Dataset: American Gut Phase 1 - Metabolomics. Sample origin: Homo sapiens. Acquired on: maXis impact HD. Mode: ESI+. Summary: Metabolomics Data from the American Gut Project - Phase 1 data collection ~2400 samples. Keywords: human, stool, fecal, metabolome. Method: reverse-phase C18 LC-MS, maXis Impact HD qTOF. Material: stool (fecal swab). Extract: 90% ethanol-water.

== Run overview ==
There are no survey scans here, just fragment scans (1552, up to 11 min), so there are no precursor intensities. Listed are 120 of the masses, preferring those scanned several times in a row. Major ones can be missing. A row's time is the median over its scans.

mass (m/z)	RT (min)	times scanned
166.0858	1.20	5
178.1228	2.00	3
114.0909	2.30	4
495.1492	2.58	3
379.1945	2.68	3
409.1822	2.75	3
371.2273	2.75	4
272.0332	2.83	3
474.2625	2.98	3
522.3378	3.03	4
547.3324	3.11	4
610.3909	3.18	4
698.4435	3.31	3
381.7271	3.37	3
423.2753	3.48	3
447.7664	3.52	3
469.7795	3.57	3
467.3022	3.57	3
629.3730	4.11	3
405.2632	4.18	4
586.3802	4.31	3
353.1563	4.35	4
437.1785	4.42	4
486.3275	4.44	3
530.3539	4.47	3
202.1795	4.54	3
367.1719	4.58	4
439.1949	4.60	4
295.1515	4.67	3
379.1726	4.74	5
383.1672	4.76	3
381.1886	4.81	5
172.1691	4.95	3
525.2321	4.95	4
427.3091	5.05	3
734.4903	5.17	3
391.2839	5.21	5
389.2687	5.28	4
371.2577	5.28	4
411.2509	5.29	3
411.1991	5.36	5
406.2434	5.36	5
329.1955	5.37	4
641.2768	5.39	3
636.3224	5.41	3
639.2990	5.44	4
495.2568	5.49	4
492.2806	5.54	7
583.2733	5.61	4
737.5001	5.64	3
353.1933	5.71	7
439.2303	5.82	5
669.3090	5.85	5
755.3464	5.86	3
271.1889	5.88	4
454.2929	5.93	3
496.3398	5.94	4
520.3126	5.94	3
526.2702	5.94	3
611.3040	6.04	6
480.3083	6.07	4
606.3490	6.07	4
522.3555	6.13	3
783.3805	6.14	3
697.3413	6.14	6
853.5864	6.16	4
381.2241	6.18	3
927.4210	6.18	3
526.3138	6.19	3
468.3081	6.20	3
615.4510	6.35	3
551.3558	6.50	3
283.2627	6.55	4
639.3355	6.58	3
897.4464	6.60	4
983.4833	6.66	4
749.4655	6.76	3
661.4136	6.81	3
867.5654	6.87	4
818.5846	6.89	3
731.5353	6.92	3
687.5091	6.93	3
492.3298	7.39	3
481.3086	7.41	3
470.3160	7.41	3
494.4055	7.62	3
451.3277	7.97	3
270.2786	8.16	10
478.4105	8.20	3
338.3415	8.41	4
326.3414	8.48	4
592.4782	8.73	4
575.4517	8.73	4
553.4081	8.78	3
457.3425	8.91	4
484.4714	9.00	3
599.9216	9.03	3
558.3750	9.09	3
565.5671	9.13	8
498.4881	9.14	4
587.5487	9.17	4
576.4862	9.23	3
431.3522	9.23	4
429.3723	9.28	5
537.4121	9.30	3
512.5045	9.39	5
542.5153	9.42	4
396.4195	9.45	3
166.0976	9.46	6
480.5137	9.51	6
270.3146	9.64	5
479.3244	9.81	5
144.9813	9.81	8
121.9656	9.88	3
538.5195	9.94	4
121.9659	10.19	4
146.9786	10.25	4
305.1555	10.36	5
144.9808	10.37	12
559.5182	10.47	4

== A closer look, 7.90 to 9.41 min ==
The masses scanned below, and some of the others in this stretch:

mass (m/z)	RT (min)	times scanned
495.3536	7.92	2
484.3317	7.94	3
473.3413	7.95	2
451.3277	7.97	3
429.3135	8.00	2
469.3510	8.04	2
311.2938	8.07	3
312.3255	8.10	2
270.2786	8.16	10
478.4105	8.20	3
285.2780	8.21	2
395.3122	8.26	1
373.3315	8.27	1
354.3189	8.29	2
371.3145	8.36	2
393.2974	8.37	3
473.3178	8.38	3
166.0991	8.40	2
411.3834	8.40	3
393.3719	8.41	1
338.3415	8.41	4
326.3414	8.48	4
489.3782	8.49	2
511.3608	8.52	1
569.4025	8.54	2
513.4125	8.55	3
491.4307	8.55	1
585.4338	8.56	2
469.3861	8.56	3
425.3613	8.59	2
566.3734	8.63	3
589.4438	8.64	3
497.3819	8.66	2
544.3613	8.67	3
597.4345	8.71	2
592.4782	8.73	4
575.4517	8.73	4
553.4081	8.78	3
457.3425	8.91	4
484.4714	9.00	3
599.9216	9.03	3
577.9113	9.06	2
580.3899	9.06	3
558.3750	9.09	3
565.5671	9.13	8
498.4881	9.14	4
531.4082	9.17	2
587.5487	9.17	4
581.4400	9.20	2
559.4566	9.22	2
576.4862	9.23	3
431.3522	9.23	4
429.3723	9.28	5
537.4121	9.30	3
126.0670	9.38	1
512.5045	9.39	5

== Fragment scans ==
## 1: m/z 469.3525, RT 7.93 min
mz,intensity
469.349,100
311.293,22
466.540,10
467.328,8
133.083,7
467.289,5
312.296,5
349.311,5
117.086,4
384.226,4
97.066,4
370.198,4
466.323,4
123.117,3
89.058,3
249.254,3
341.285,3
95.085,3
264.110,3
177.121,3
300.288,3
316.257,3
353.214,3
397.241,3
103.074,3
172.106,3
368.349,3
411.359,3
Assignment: Best ion formula, uncertain: C27H49O6+. This scan alone may not settle the call.

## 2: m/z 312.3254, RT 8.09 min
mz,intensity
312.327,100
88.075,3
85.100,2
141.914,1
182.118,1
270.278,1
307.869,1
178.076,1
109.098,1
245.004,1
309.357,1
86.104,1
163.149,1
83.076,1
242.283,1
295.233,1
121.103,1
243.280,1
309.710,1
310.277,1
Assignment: Best ion formula, uncertain: C20H42NO+.

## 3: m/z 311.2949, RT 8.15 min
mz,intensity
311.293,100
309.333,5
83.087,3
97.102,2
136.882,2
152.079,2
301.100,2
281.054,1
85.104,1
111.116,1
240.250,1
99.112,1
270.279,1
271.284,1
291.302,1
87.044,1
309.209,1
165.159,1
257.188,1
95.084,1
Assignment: C20H39O2+; most likely C20H38O2 as [M+H]+. No structure assigned.

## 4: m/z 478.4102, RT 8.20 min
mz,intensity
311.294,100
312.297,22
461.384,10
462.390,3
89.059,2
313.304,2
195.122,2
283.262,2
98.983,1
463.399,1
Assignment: The ion is C26H56NO6+. Much of the strong signal is not assigned to this ion.

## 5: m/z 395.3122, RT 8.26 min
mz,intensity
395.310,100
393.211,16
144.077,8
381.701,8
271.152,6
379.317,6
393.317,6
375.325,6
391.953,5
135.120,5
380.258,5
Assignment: Best ion formula, uncertain: C22H44NaO4+. This ion alone may not settle the call.

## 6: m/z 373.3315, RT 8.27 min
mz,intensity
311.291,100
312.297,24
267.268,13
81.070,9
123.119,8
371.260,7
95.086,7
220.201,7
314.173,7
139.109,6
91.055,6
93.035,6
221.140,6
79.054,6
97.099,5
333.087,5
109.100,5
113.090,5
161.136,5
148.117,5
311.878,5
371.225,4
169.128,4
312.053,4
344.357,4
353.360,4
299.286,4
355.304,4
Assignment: The ion is C22H45O4+. This scan alone may not settle the call. Much of the strong signal is not assigned to this ion.

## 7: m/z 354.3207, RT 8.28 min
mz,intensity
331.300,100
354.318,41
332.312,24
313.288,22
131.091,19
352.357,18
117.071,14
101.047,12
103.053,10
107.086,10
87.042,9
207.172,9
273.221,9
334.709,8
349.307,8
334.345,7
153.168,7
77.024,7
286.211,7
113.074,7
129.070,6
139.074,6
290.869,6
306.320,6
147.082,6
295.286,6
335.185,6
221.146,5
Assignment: By mass alone: 129.070 C10H9+, 107.086 C8H11+, 77.024 C2H5O3+. No confident formula. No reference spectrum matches.

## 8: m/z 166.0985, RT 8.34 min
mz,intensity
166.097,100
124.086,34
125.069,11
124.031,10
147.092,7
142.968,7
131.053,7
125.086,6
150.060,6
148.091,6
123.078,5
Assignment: Best ion formula, uncertain: C8H12N3O+. This scan alone may not settle the call.

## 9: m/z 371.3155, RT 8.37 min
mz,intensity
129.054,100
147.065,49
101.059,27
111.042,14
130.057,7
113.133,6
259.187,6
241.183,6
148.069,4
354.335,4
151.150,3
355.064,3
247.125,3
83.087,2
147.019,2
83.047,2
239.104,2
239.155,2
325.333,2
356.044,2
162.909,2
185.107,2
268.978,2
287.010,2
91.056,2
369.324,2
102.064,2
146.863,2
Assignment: [M+H]+ of C22H42O4; best candidate, uncertain: Di(2-ethylhexyl) adipate, CCCCC(CC)COC(=O)CCCCC(=O)OCC(CC)CCCC. (p = 0.52). Class: Fatty Acyls. This scan alone may not settle the call.
Ranked candidates for C22H42O4 [M+H]+:
  0.52 Di(2-ethylhexyl) adipate, CCCCC(CC)COC(=O)CCCCC(=O)OCC(CC)CCCC
  0.07 Dioctyl adipate, CCCCCCCCOC(=O)CCCCC(=O)OCCCCCCCC
  0.03 dioctan-2-yl hexanedioate, CCCCCCC(C)OC(=O)CCCCC(=O)OC(C)CCCCCC
  0.38 not listed
Peak assignments:
  147.065 C6H11O4+
  129.054 C6H9O3+
  101.059 C5H9O2+

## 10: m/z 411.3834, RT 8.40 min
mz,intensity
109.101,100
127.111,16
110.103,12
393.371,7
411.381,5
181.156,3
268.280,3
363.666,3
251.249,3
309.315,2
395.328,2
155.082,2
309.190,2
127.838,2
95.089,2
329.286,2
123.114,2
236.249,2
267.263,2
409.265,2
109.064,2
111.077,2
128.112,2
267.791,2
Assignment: The ion is C26H51O3+. This scan alone may not settle the call. (p = 0.93).
Peak assignments:
  411.381 C26H51O3+ (precursor)
  393.371 C26H49O2+ (H2O lost)
  127.111 C8H15O+
  109.101 C8H13+

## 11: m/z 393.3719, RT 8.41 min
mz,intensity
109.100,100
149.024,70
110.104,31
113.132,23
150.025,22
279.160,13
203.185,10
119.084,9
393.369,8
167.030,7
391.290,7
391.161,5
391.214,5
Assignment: Best ion formula, uncertain: C26H49O2+. This scan alone may not settle the call.

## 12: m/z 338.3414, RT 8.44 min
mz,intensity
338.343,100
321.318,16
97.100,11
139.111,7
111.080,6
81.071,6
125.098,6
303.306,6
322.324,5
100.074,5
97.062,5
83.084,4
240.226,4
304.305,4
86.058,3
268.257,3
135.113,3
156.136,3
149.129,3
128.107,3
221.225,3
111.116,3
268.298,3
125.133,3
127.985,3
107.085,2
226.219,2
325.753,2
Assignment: The ion is C22H44NO+.

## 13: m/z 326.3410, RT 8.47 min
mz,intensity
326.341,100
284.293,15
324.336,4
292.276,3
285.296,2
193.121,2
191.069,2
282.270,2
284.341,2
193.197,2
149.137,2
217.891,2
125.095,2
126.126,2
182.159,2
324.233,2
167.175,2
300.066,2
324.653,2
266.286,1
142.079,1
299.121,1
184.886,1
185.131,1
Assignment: Best ion formula, uncertain: C21H44NO+.

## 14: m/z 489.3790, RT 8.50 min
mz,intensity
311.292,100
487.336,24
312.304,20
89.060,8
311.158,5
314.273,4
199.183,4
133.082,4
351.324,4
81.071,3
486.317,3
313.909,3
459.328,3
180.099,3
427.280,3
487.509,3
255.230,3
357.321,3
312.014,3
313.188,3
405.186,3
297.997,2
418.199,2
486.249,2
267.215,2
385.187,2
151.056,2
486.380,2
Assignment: Best ion formula, uncertain: C27H53O7+.

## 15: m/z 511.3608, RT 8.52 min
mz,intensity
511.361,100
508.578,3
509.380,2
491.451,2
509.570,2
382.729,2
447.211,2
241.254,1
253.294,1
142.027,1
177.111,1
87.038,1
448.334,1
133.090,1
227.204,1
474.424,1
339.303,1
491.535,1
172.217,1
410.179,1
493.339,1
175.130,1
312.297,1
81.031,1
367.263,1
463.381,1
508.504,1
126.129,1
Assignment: Best ion formula, uncertain: C27H52NaO7+. This ion alone may not settle the call.

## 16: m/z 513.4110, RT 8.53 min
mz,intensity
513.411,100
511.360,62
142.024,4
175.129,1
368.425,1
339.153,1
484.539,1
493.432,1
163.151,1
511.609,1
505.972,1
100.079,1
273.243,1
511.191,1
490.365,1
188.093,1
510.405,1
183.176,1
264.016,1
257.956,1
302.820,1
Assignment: Best ion formula, uncertain: C28H58NaO6+. This ion alone may not settle the call.

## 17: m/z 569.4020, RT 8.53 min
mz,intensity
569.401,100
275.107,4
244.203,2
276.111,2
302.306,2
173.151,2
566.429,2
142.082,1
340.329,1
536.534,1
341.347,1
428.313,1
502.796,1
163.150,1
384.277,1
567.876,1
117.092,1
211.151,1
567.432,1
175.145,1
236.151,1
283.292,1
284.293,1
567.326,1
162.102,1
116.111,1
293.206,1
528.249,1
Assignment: Best ion formula, uncertain: C30H58NaO8+. This scan alone may not settle the call.

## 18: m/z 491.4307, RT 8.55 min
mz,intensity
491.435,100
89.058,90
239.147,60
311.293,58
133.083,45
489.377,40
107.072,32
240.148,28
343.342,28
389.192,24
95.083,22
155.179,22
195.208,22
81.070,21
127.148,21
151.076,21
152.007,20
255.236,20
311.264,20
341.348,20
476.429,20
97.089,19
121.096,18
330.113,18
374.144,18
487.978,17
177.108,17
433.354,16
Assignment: By mass alone: 155.179 C11H23+, 127.148 C9H19+, 121.096 C4H13N2O2+, 81.070 C6H9+. No confident formula. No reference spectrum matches.

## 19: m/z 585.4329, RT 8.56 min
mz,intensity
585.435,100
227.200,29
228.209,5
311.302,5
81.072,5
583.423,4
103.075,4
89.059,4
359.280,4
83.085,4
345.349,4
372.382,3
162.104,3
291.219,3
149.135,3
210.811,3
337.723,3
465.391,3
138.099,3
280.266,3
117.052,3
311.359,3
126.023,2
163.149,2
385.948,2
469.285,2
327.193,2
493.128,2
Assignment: Best ion formula, uncertain: C31H62NaO8+. (p = 0.57).
Peak assignments:
  585.435 C31H62NaO8+ (precursor)
  359.280 C20H39O5+
  227.200 C14H27O2+
  162.104 C11H14O+•
  103.075 C5H11O2+
  83.085 C6H11+

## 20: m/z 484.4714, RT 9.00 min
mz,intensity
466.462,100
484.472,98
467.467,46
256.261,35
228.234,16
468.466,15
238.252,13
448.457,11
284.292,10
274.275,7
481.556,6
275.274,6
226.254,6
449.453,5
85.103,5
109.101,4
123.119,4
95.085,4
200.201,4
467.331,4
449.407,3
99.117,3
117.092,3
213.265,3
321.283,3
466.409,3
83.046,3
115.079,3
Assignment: C30H62NO3+; most likely C30H61NO3 as [M+H]+. No structure assigned. This scan alone may not settle the call. (p = 0.87).
Peak assignments:
  484.472 C30H62NO3+ (precursor)
  466.462 C30H60NO2+ (H2O lost)
  274.275 C16H36NO2+
  238.252 C16H32N+

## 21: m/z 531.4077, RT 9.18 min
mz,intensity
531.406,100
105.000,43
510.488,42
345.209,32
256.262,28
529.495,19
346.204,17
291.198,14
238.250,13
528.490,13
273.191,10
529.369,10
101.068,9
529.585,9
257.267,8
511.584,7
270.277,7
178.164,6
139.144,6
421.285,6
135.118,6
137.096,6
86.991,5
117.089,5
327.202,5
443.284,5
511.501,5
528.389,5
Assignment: C30H59O5S+; most likely C30H58O5S as [M+H]+. No structure assigned.

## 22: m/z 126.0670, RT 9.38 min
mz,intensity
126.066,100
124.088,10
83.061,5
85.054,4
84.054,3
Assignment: Best ion formula, uncertain: C5H8N3O+. This scan alone may not settle the call.

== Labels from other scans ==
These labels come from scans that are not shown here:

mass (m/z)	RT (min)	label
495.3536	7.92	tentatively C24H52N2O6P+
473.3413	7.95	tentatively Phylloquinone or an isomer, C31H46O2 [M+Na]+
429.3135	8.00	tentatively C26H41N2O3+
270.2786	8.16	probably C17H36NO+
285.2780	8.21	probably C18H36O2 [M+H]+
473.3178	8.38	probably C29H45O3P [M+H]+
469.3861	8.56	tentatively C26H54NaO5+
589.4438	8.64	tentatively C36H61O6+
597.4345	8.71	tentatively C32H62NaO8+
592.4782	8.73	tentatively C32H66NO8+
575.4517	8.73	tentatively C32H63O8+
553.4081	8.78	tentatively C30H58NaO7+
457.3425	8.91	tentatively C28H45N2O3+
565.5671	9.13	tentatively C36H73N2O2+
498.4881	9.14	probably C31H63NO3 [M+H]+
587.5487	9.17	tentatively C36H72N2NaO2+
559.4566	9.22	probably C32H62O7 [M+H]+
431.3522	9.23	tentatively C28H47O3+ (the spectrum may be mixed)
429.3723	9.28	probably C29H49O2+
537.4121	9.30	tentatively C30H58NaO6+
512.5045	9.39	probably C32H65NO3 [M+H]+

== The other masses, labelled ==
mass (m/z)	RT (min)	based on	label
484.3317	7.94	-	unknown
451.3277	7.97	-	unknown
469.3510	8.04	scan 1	tentatively C27H49O6+
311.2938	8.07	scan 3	probably C20H38O2 [M+H]+
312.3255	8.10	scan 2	tentatively C20H42NO+
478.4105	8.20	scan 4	probably C26H56NO6+ (the spectrum may be mixed)
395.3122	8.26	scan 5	tentatively C22H44NaO4+
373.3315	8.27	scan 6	probably C22H45O4+ (the spectrum may be mixed)
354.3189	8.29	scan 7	unknown
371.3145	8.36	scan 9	tentatively Di(2-ethylhexyl) adipate, C22H42O4 [M+H]+, usually a lab contaminant
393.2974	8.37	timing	probably [M+Na]+ of the molecule that gives 371.3145 (tentatively Di(2-ethylhexyl) adipate), usually a lab contaminant
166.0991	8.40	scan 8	tentatively C8H12N3O+
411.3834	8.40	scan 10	probably C26H51O3+
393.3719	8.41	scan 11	tentatively C26H49O2+
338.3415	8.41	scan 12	probably C22H44NO+
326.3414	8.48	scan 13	tentatively C21H44NO+
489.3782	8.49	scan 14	tentatively C27H53O7+
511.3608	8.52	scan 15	tentatively C27H52NaO7+
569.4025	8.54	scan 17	tentatively C30H58NaO8+
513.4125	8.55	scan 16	tentatively C28H58NaO6+
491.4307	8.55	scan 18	unknown
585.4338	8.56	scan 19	tentatively C31H62NaO8+
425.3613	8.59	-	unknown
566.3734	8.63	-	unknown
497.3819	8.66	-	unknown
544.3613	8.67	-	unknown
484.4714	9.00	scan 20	probably C30H61NO3 [M+H]+
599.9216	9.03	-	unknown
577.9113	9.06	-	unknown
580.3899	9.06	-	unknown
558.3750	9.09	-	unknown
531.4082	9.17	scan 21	probably C30H58O5S [M+H]+
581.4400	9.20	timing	probably [M+Na]+ of the molecule that gives 559.4566 (C32H62O7)
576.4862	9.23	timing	probably [M+NH4]+ of the molecule that gives 559.4566 (C32H62O7)
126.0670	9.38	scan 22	tentatively C5H8N3O+

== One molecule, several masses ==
- At 8.36 min, 2 masses probably come from one molecule, tentatively Di(2-ethylhexyl) adipate (C22H42O4), usually a lab contaminant: 371.3145 [M+H]+ and 393.2974 [M+Na]+.
- At 9.22 min, 3 masses probably come from one molecule, C32H62O7: 559.4566 [M+H]+, 581.4400 [M+Na]+ and 576.4862 [M+NH4]+.